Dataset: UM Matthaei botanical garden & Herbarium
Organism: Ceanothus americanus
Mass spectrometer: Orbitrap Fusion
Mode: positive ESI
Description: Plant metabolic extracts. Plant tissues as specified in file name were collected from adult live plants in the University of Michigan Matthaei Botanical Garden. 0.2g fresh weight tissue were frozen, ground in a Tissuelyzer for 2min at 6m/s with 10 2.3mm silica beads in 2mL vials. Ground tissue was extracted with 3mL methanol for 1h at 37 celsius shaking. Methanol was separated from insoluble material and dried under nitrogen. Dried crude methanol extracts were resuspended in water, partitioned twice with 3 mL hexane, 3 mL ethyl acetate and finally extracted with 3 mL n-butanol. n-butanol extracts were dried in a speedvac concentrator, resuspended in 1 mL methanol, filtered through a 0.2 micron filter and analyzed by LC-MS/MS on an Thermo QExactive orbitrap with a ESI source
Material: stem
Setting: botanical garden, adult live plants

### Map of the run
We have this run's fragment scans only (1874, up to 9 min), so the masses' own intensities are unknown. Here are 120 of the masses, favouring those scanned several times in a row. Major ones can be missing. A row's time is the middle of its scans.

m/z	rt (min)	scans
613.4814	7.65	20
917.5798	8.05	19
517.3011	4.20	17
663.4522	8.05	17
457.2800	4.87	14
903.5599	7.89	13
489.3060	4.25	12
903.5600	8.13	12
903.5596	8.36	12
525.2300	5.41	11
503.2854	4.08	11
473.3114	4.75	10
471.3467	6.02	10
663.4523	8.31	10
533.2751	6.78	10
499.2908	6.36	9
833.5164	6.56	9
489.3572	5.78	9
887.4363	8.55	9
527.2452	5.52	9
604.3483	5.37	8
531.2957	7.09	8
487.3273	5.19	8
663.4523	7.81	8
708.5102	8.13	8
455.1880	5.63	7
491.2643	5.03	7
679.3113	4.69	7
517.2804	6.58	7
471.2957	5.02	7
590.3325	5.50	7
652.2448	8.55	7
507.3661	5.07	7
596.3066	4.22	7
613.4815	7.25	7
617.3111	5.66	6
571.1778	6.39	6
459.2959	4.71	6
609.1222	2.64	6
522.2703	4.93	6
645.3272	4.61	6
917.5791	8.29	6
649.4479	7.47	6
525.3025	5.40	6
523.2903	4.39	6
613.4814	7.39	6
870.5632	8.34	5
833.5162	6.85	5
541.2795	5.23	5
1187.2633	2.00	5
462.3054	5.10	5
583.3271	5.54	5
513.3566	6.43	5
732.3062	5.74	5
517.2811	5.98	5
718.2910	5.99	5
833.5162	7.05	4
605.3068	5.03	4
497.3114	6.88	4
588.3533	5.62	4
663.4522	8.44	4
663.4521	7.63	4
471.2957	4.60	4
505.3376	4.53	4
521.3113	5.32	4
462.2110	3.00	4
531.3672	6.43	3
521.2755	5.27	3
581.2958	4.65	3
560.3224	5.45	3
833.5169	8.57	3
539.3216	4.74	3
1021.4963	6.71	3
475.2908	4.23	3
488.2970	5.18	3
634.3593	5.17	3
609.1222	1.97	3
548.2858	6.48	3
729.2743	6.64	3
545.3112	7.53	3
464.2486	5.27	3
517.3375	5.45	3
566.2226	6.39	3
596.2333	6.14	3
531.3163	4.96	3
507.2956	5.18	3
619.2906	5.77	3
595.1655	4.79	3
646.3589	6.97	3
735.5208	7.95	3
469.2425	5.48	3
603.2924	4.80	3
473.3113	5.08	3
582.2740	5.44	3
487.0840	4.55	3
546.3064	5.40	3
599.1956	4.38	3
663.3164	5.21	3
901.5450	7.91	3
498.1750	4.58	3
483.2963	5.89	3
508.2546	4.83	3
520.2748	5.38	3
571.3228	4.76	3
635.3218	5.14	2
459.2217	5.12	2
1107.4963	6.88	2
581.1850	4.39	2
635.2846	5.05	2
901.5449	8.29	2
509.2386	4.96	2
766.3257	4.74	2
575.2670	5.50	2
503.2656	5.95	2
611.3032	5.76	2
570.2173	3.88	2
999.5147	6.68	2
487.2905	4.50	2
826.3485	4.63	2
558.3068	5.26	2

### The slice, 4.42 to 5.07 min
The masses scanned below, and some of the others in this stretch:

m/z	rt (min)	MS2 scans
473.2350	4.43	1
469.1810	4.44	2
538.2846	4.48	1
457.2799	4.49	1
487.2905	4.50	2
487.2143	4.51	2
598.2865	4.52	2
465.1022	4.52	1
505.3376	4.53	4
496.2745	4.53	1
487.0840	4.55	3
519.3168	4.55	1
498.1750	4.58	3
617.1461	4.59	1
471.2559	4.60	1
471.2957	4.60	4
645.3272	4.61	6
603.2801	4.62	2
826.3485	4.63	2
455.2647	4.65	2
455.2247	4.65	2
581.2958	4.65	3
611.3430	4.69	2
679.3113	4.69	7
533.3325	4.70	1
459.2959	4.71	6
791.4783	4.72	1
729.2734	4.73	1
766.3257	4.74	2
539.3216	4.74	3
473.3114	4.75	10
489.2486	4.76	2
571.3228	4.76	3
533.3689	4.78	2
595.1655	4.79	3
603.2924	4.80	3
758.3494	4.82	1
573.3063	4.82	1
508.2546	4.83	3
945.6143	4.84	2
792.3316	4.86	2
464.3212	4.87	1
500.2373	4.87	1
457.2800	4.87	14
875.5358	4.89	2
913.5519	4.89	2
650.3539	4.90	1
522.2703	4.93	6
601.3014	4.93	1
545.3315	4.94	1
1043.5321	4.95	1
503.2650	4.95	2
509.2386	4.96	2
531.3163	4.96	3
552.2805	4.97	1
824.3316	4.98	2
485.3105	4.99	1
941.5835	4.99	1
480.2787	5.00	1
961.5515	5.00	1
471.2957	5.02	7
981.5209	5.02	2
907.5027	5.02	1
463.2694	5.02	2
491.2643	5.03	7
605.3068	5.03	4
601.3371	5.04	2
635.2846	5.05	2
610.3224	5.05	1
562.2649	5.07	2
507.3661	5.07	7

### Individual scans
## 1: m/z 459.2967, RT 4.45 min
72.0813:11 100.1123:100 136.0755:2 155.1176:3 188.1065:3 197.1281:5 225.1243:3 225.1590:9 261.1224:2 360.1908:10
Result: Likely formula C25H38N4O4 ([M+H]+, ion C25H39N4O4+). Likely class: Carboxylic acids and derivatives.
Peak assignments:
  72.0813 = C4H10N+
  100.1123 = C6H14N+
  197.1281 = C10H17N2O2+
  225.1590 = C12H21N2O2+
  360.1908 = C19H26N3O4+ (C6H13N lost)

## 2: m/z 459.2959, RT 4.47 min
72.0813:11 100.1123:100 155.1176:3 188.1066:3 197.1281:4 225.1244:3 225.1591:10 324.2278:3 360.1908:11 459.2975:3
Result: Likely formula C25H38N4O4 ([M+H]+, ion C25H39N4O4+). Likely class: Carboxylic acids and derivatives.
Peak assignments:
  72.0813 = C4H10N+
  100.1123 = C6H14N+
  197.1281 = C10H17N2O2+
  225.1591 = C12H21N2O2+
  360.1908 = C19H26N3O4+ (C6H13N lost)
  459.2975 = C25H39N4O4+ precursor

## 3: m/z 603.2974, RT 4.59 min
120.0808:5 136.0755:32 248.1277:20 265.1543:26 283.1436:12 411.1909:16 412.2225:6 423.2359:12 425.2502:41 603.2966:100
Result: Precursor loses C6H12O6 to 423.2359. Fragments with one fitting formula: 120.0808 C8H10N+. No formula scored well. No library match.

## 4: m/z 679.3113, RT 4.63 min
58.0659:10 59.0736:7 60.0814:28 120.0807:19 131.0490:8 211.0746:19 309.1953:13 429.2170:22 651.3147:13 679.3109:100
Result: Precursor loses CO to 651.3147. Fragments with one fitting formula: 120.0807 C8H10N+, 60.0814 C3H10N+, 58.0659 C3H8N+. No formula scored well. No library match.

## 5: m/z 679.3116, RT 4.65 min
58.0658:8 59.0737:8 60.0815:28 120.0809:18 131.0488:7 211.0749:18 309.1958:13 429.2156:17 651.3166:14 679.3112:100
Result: Precursor loses CO to 651.3166. Fragments with one fitting formula: 120.0809 C8H10N+, 60.0815 C3H10N+, 58.0658 C3H8N+. No formula scored well. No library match.

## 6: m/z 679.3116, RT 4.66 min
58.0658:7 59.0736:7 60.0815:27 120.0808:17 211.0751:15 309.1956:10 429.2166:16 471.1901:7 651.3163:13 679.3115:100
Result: Precursor loses CO to 651.3163. Fragments with one fitting formula: 120.0808 C8H10N+, 60.0815 C3H10N+, 58.0658 C3H8N+. No formula scored well. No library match.

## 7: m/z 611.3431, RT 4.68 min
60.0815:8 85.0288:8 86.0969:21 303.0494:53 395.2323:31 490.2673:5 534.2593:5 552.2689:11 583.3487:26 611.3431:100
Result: Precursor loses CO to 583.3487, C3H9N to 552.2689. Fragments with one fitting formula: 86.0969 C5H12N+, 85.0288 C4H5O2+, 60.0815 C3H10N+. No formula scored well. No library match.

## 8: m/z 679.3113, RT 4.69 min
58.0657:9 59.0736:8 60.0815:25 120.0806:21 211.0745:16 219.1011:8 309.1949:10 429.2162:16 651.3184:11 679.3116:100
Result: Precursor loses CO to 651.3184. Fragments with one fitting formula: 120.0806 C8H10N+, 60.0815 C3H10N+, 58.0657 C3H8N+. No formula scored well. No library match.

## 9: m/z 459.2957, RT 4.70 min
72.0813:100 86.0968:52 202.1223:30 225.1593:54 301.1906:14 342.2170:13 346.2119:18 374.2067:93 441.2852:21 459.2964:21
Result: Likely formula C25H38N4O4 ([M+H]+, ion C25H39N4O4+).
Possible structures for C25H38N4O4 [M+H]+ (probability):
  0.10 CC(C)CC(N)C(=O)NC1C(=O)NC(C(C)C)C(=O)NC=Cc2ccc(cc2)OC1C(C)C (in silico)
  0.04 CC(C)CC1NC(=O)C(NC(=O)C(N)C(C)C)C(C(C)C)Oc2ccc(cc2)C=CNC1=O (in silico)
  0.86 not listed
Peak assignments:
  72.0813 = C4H10N+
  86.0968 = C5H12N+
  202.1223 = C13H16NO+
  225.1593 = C12H21N2O2+
  301.1906 = C18H25N2O2+
  342.2170 = C20H28N3O2+
  346.2119 = C19H28N3O3+
  374.2067 = C20H28N3O4+ (C5H11N lost)
  441.2852 = C25H37N4O3+ (H2O lost)
  459.2964 = C25H39N4O4+ precursor

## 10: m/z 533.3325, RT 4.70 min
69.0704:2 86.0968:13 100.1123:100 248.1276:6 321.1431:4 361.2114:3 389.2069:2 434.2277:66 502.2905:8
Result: Likely formula C28H44N4O6 ([M+H]+, ion C28H45N4O6+).
Possible structures for C28H44N4O6 [M+H]+ (probability):
  0.06 CCC(C)C(NC)C(=O)NC1C(=O)NC(CC(C)C)C(=O)NC(C(=O)O)Cc2ccc(cc2)OC1C(C)C (in silico)
  0.04 CNC(CC(C)C)C(=O)NC1C(=O)NC(CC(C)C)C(=O)NC(C(=O)O)Cc2ccc(cc2)OC1C(C)C (in silico)
  0.90 not listed
Peak assignments:
  86.0968 = C5H12N+
  100.1123 = C6H14N+
  248.1276 = C14H18NO3+
  434.2277 = C22H32N3O6+ (C6H13N lost)
  502.2905 = C27H40N3O6+ (CH5N lost)

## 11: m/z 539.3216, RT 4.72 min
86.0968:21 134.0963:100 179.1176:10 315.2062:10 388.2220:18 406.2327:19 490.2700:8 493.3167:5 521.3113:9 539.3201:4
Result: Likely formula C30H42N4O5 ([M+H]+, ion C30H43N4O5+).
Peak assignments:
  86.0968 = C5H12N+
  134.0963 = C9H12N+
  179.1176 = C10H15N2O+
  315.2062 = C19H27N2O2+
  388.2220 = C21H30N3O4+
  406.2327 = C21H32N3O5+
  490.2700 = C29H36N3O4+
  493.3167 = C29H41N4O3+ (CH2O2 lost)
  521.3113 = C30H41N4O4+ (H2O lost)
  539.3201 = C30H43N4O5+ precursor

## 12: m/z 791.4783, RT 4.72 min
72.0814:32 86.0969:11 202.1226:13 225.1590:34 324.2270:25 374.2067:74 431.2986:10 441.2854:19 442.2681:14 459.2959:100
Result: Fragments with one fitting formula: 86.0969 C5H12N+, 72.0814 C4H10N+. No formula scored well. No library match.

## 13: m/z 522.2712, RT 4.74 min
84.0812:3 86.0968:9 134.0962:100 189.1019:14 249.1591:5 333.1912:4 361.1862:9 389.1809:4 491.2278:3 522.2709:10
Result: Likely formula C28H35N5O5 ([M+H]+, ion C28H36N5O5+). This scan alone may not settle the call.
Peak assignments:
  86.0968 = C5H12N+
  134.0962 = C9H12N+
  189.1019 = C11H13N2O+
  249.1591 = C14H21N2O2+
  333.1912 = C17H25N4O3+
  361.1862 = C18H25N4O4+
  522.2709 = C28H36N5O5+ precursor

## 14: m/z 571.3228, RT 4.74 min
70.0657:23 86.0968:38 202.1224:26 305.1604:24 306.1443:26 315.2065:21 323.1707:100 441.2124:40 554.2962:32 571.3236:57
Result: Precursor loses NH3 to 554.2962. Fragments with one fitting formula: 86.0968 C5H12N+, 70.0657 C4H8N+. No formula scored well. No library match.

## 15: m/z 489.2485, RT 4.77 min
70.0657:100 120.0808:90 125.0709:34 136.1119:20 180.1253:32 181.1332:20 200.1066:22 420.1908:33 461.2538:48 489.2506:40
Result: Likely formula C28H32N4O4 ([M+H]+, ion C28H33N4O4+). Likely class: Carboxylic acids and derivatives.
Peak assignments:
  70.0657 = C4H8N+
  120.0808 = C8H10N+
  125.0709 = C6H9N2O+
  136.1119 = C9H14N+
  180.1253 = C10H16N2O+•
  181.1332 = C10H17N2O+
  200.1066 = C13H14NO+
  420.1908 = C24H26N3O4+ (C4H7N lost)
  461.2538 = C27H33N4O3+ (CO lost)
  489.2506 = C28H33N4O4+ precursor

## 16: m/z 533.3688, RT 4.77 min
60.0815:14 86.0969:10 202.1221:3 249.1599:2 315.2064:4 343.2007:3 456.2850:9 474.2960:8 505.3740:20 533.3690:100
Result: Precursor loses CO to 505.3740, C3H9N to 474.2960. Fragments with one fitting formula: 86.0969 C5H12N+, 60.0815 C3H10N+. No formula scored well. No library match.

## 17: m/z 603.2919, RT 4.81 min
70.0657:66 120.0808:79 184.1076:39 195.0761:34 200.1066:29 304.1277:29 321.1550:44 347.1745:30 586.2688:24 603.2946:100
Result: Fragments with one fitting formula: 120.0808 C8H10N+, 70.0657 C4H8N+. No formula scored well. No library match.

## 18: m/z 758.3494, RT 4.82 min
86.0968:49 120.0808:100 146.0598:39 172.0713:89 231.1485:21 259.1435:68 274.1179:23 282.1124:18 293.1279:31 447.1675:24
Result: Fragments with one fitting formula: 172.0713 C6H10N3O3+, 120.0808 C8H10N+, 86.0968 C5H12N+. No formula scored well. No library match.

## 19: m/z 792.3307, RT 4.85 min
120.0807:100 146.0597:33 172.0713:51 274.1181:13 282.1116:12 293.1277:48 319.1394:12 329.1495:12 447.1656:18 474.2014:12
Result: Fragments with one fitting formula: 172.0713 C6H10N3O3+, 120.0807 C8H10N+. No formula scored well. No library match.

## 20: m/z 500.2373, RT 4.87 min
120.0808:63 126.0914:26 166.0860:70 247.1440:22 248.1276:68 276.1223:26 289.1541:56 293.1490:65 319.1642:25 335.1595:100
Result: Fragments with one fitting formula: 120.0808 C8H10N+. Candidate ion formulas, none certain: C26H34N3O7+ 0.14. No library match.

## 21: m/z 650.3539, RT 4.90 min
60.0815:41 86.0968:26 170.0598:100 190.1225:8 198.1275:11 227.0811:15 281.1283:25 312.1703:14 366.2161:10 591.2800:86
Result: Ion formula probably C35H48N5O7+. This scan alone may not settle the call.
Peak assignments:
  60.0815 = C3H10N+
  86.0968 = C5H12N+
  170.0598 = C11H8NO+
  190.1225 = C12H16NO+
  198.1275 = C14H16N+
  227.0811 = C13H11N2O2+
  281.1283 = C17H17N2O2+
  312.1703 = C18H22N3O2+
  591.2800 = C32H39N4O7+ (C3H9N lost)

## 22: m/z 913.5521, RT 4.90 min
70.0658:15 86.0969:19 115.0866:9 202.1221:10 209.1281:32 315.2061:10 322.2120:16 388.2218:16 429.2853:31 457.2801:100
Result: Ion formula probably C50H73N8O8+. This ion alone may not settle the call.
Peak assignments:
  70.0658 = C4H8N+
  86.0969 = C5H12N+
  115.0866 = C5H11N2O+
  202.1221 = C13H16NO+
  209.1281 = C11H17N2O2+
  315.2061 = C19H27N2O2+
  322.2120 = C17H28N3O3+

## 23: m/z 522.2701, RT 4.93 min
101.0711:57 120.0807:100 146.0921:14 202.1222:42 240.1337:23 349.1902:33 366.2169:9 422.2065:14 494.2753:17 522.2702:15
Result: Likely formula C28H35N5O5 ([M+H]+, ion C28H36N5O5+). Likely class: Carboxylic acids and derivatives.
Peak assignments:
  101.0711 = C4H9N2O+
  120.0807 = C8H10N+
  146.0921 = C5H12N3O2+
  202.1222 = C13H16NO+
  240.1337 = C11H18N3O3+
  366.2169 = C22H28N3O2+
  422.2065 = C24H28N3O4+
  494.2753 = C27H36N5O4+ (CO lost)
  522.2702 = C28H36N5O5+ precursor

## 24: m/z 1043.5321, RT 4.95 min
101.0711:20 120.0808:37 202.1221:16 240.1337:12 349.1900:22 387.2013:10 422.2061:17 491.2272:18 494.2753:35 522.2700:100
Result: This mass peaks at the same time as that of scan 13, and together they fit one molecule, C28H35N5O5, as [M+H]+ there and [2M+H]+ here. So this ion is probably C56H71N10O10+.
Peak assignments:
  101.0711 = C4H9N2O+
  120.0808 = C8H10N+
  202.1221 = C13H16NO+
  240.1337 = C11H18N3O3+

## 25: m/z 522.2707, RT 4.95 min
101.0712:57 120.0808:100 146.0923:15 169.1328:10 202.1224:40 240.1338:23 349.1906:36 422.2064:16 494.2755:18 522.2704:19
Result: Likely formula C28H35N5O5 ([M+H]+, ion C28H36N5O5+). Likely class: Carboxylic acids and derivatives.
Peak assignments:
  101.0712 = C4H9N2O+
  120.0808 = C8H10N+
  146.0923 = C5H12N3O2+
  169.1328 = C9H17N2O+
  202.1224 = C13H16NO+
  240.1338 = C11H18N3O3+
  349.1906 = C22H25N2O2+
  422.2064 = C24H28N3O4+
  494.2755 = C27H36N5O4+ (CO lost)
  522.2704 = C28H36N5O5+ precursor

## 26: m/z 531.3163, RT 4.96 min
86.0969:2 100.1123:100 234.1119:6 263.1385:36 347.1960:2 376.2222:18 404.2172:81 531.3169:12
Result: Likely formula C28H42N4O6 ([M+H]+, ion C28H43N4O6+).
Peak assignments:
  100.1123 = C6H14N+
  234.1119 = C13H16NO3+
  263.1385 = C14H19N2O3+
  376.2222 = C20H30N3O4+
  404.2172 = C21H30N3O5+
  531.3169 = C28H43N4O6+ precursor

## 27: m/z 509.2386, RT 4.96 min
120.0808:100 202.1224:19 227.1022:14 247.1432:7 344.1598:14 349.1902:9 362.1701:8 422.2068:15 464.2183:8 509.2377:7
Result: Ion formula C27H33N4O6+; adduct and structure open. Likely class: Carboxylic acids and derivatives.
Peak assignments:
  120.0808 = C8H10N+
  202.1224 = C13H16NO+
  227.1022 = C10H15N2O4+
  247.1432 = C14H19N2O2+
  344.1598 = C18H22N3O4+
  349.1902 = C22H25N2O2+
  362.1701 = C18H24N3O5+
  422.2068 = C24H28N3O4+ (C3H5NO2 lost)
  464.2183 = C26H30N3O5+ (CH3NO lost)
  509.2377 = C27H33N4O6+ precursor

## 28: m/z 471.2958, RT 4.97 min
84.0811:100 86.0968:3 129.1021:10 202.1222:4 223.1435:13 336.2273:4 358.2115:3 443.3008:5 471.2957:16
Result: Tentatively Ceanothine C, CC(C)CC1NC(=O)C(NC(=O)C2CCCN2C)C(C(C)C)Oc2ccc(cc2)C=CNC1=O or a related isomer (C26H38N4O4, [M+H]+).
Possible structures for C26H38N4O4 [M+H]+ (probability):
  0.41 Ceanothine C, CC(C)CC1NC(=O)C(NC(=O)C2CCCN2C)C(C(C)C)Oc2ccc(cc2)C=CNC1=O
  0.07 CCC(C)C1NC(=O)C(NC(=O)C2CCCN2C)C(C(C)C)Oc2ccc(cc2)C=CNC1=O (in silico)
  0.06 CCCCC1NC(=O)C(NC(=O)C2CCCN2C)C(C(C)C)Oc2ccc(cc2)C=CNC1=O
  0.05 CCC1(C)Oc2ccc(cc2)C=CNC(=O)C(CC(C)C)NC(=O)C1NC(=O)C1CCCN1C
  0.41 not listed
Peak assignments:
  84.0811 = C5H10N+
  129.1021 = C6H13N2O+
  223.1435 = C12H19N2O2+
  336.2273 = C18H30N3O3+
  443.3008 = C25H39N4O3+ (CO lost)
  471.2957 = C26H39N4O4+ precursor

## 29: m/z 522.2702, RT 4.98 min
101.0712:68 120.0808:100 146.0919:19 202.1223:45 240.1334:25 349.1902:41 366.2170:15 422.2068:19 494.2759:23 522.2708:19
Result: Likely formula C28H35N5O5 ([M+H]+, ion C28H36N5O5+). Likely class: Carboxylic acids and derivatives.
Peak assignments:
  101.0712 = C4H9N2O+
  120.0808 = C8H10N+
  146.0919 = C5H12N3O2+
  202.1223 = C13H16NO+
  240.1334 = C11H18N3O3+
  366.2170 = C22H28N3O2+
  422.2068 = C24H28N3O4+
  494.2759 = C27H36N5O4+ (CO lost)
  522.2708 = C28H36N5O5+ precursor

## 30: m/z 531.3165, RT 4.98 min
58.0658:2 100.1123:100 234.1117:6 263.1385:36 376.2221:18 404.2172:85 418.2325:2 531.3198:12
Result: Likely formula C28H42N4O6 ([M+H]+, ion C28H43N4O6+). Likely class: Carboxylic acids and derivatives.
Peak assignments:
  100.1123 = C6H14N+
  234.1117 = C13H16NO3+
  263.1385 = C14H19N2O3+
  376.2221 = C20H30N3O4+
  404.2172 = C21H30N3O5+
  531.3198 = C28H43N4O6+ precursor

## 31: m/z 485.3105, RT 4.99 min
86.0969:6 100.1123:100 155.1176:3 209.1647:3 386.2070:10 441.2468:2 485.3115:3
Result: Fragments with one fitting formula: 100.1123 C6H14N+, 86.0969 C5H12N+. No formula scored well. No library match.

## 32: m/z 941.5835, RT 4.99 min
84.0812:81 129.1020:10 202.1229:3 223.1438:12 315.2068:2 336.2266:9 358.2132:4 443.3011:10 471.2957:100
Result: Comes out with scan 28, and the two masses fit one molecule, C26H38N4O4, as [M+H]+ there and [2M+H]+ here. The ion is then C52H77N8O8+.
Peak assignments:
  84.0812 = C5H10N+
  129.1020 = C6H13N2O+
  223.1438 = C12H19N2O2+
  358.2132 = C20H28N3O3+

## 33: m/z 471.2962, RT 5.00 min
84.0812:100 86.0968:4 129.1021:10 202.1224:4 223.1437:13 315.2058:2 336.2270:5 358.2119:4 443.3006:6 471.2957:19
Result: Tentatively Ceanothine C, CC(C)CC1NC(=O)C(NC(=O)C2CCCN2C)C(C(C)C)Oc2ccc(cc2)C=CNC1=O or a related isomer (C26H38N4O4, [M+H]+).
Possible structures for C26H38N4O4 [M+H]+ (probability):
  0.41 Ceanothine C, CC(C)CC1NC(=O)C(NC(=O)C2CCCN2C)C(C(C)C)Oc2ccc(cc2)C=CNC1=O
  0.07 CCC(C)C1NC(=O)C(NC(=O)C2CCCN2C)C(C(C)C)Oc2ccc(cc2)C=CNC1=O (in silico)
  0.06 CCCCC1NC(=O)C(NC(=O)C2CCCN2C)C(C(C)C)Oc2ccc(cc2)C=CNC1=O
  0.05 CCC1(C)Oc2ccc(cc2)C=CNC(=O)C(CC(C)C)NC(=O)C1NC(=O)C1CCCN1C
  0.41 not listed
Peak assignments:
  84.0812 = C5H10N+
  129.1021 = C6H13N2O+
  223.1437 = C12H19N2O2+
  336.2270 = C18H30N3O3+
  443.3006 = C25H39N4O3+ (CO lost)
  471.2957 = C26H39N4O4+ precursor

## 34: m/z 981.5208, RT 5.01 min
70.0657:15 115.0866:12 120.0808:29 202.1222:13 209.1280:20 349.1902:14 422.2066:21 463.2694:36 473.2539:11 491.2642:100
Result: Possibly a dimer of the ion at 491.2642. Fragments with one fitting formula: 120.0808 C8H10N+, 115.0866 C5H11N2O+, 70.0657 C4H8N+. No formula scored well. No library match.

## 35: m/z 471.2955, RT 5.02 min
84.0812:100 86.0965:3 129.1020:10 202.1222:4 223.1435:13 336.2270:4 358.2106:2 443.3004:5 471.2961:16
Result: Tentatively Ceanothine C, CC(C)CC1NC(=O)C(NC(=O)C2CCCN2C)C(C(C)C)Oc2ccc(cc2)C=CNC1=O or a related isomer (C26H38N4O4, [M+H]+).
Possible structures for C26H38N4O4 [M+H]+ (probability):
  0.41 Ceanothine C, CC(C)CC1NC(=O)C(NC(=O)C2CCCN2C)C(C(C)C)Oc2ccc(cc2)C=CNC1=O
  0.07 CCC(C)C1NC(=O)C(NC(=O)C2CCCN2C)C(C(C)C)Oc2ccc(cc2)C=CNC1=O (in silico)
  0.06 CCCCC1NC(=O)C(NC(=O)C2CCCN2C)C(C(C)C)Oc2ccc(cc2)C=CNC1=O
  0.05 CCC1(C)Oc2ccc(cc2)C=CNC(=O)C(CC(C)C)NC(=O)C1NC(=O)C1CCCN1C
  0.41 not listed
Peak assignments:
  84.0812 = C5H10N+
  129.1020 = C6H13N2O+
  223.1435 = C12H19N2O2+
  336.2270 = C18H30N3O3+
  443.3004 = C25H39N4O3+ (CO lost)
  471.2961 = C26H39N4O4+ precursor

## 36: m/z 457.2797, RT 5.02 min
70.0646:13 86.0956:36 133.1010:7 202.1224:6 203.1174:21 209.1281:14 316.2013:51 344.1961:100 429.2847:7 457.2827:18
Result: Ion formula probably C25H37N4O4+. Likely class: Carboxylic acids and derivatives.
Peak assignments:
  70.0646 = C4H8N+
  86.0956 = C5H12N+
  133.1010 = C10H13+
  202.1224 = C13H16NO+
  203.1174 = C12H15N2O+
  209.1281 = C11H17N2O2+
  316.2013 = C18H26N3O2+
  344.1961 = C19H26N3O3+
  429.2847 = C24H37N4O3+ (CO lost)
  457.2827 = C25H37N4O4+ precursor

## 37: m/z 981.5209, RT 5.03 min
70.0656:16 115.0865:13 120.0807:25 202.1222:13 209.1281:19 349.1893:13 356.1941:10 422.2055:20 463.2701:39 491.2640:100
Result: Ion formula probably C56H69N8O8+. This ion alone may not settle the call.
Peak assignments:
  70.0656 = C4H8N+
  115.0865 = C5H11N2O+
  120.0807 = C8H10N+
  202.1222 = C13H16NO+
  209.1281 = C11H17N2O2+
  349.1893 = C18H21N8+
  356.1941 = C15H26N5O5+

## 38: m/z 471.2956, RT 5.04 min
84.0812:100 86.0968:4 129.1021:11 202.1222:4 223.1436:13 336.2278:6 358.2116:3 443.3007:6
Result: Tentatively Ceanothine C, CC(C)CC1NC(=O)C(NC(=O)C2CCCN2C)C(C(C)C)Oc2ccc(cc2)C=CNC1=O or a related isomer (C26H38N4O4, [M+H]+).
Possible structures for C26H38N4O4 [M+H]+ (probability):
  0.41 Ceanothine C, CC(C)CC1NC(=O)C(NC(=O)C2CCCN2C)C(C(C)C)Oc2ccc(cc2)C=CNC1=O
  0.07 CCC(C)C1NC(=O)C(NC(=O)C2CCCN2C)C(C(C)C)Oc2ccc(cc2)C=CNC1=O (in silico)
  0.06 CCCCC1NC(=O)C(NC(=O)C2CCCN2C)C(C(C)C)Oc2ccc(cc2)C=CNC1=O
  0.05 CCC1(C)Oc2ccc(cc2)C=CNC(=O)C(CC(C)C)NC(=O)C1NC(=O)C1CCCN1C
  0.41 not listed
Peak assignments:
  84.0812 = C5H10N+
  129.1021 = C6H13N2O+
  223.1436 = C12H19N2O2+
  336.2278 = C18H30N3O3+
  443.3007 = C25H39N4O3+ (CO lost)

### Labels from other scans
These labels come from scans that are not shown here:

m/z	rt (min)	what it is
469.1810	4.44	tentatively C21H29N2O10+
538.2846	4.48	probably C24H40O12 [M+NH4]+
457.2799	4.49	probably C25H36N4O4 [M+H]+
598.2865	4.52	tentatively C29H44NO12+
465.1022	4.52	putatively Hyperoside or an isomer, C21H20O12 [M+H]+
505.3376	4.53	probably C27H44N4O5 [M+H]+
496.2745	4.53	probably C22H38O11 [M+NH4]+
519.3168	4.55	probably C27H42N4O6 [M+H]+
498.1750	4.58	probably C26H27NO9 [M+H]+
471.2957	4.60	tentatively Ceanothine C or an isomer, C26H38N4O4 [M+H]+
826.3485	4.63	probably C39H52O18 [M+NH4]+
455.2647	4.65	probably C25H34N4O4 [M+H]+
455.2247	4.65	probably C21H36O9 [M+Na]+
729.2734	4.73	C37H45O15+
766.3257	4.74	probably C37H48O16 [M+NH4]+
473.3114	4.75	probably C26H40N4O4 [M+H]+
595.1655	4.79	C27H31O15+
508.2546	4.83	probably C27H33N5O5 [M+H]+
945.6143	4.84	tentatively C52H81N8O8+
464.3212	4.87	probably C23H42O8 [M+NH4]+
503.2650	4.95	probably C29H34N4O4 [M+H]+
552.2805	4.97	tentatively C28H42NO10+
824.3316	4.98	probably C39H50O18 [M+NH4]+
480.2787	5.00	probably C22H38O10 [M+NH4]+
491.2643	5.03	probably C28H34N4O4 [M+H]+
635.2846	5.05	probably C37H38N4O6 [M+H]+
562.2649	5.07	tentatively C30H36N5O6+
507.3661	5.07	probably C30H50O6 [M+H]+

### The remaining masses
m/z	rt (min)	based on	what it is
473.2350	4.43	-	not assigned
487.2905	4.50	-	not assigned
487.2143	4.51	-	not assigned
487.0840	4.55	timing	probably [M+Na]+ of the molecule that gives 465.1022 (putatively Hyperoside or an isomer)
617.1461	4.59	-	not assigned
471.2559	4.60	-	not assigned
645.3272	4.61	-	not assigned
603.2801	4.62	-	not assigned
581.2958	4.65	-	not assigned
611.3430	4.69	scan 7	not assigned
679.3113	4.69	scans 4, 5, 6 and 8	not assigned
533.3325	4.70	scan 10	probably C28H44N4O6 [M+H]+
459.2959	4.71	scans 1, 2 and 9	probably C25H38N4O4 [M+H]+
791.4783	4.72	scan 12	not assigned
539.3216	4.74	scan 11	probably C30H42N4O5 [M+H]+
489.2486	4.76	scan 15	probably C28H32N4O4 [M+H]+
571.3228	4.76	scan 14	not assigned
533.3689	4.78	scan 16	not assigned
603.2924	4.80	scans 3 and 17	not assigned
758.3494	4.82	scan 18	not assigned
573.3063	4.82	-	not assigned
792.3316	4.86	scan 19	not assigned
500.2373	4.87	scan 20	not assigned
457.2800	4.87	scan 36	tentatively C25H37N4O4+
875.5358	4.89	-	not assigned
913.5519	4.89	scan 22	tentatively C50H73N8O8+
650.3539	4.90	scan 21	tentatively C35H48N5O7+
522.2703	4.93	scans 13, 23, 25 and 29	probably C28H35N5O5 [M+H]+
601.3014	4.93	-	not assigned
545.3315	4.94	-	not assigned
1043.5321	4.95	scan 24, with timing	probably [2M+H]+ of the molecule that gives 522.2703 (C28H35N5O5)
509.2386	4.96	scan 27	C27H33N4O6+
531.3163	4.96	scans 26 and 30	probably C28H42N4O6 [M+H]+
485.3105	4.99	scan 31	not assigned
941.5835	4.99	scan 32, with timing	probably [2M+H]+ of the molecule that gives 471.2957 (tentatively Ceanothine C or an isomer)
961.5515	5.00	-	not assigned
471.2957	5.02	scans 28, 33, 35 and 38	tentatively Ceanothine C or an isomer, C26H38N4O4 [M+H]+
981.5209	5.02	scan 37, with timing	probably [2M+H]+ of the molecule that gives 491.2643 (C28H34N4O4)
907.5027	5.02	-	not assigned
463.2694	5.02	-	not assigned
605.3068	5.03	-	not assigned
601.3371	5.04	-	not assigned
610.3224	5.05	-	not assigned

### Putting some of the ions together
- At 4.52 min, 2 masses probably come from one molecule, putatively Hyperoside or an isomer (C21H20O12): 465.1022 [M+H]+ and 487.0840 [M+Na]+.
- At 4.93 min, 2 masses probably come from one molecule, C28H35N5O5: 522.2703 [M+H]+ and 1043.5321 [2M+H]+.
- At 5.02 min, 2 masses probably come from one molecule, tentatively Ceanothine C or an isomer (C26H38N4O4): 471.2957 [M+H]+ and 941.5835 [2M+H]+.
- At 5.03 min, 2 masses probably come from one molecule, C28H34N4O4: 491.2643 [M+H]+ and 981.5209 [2M+H]+.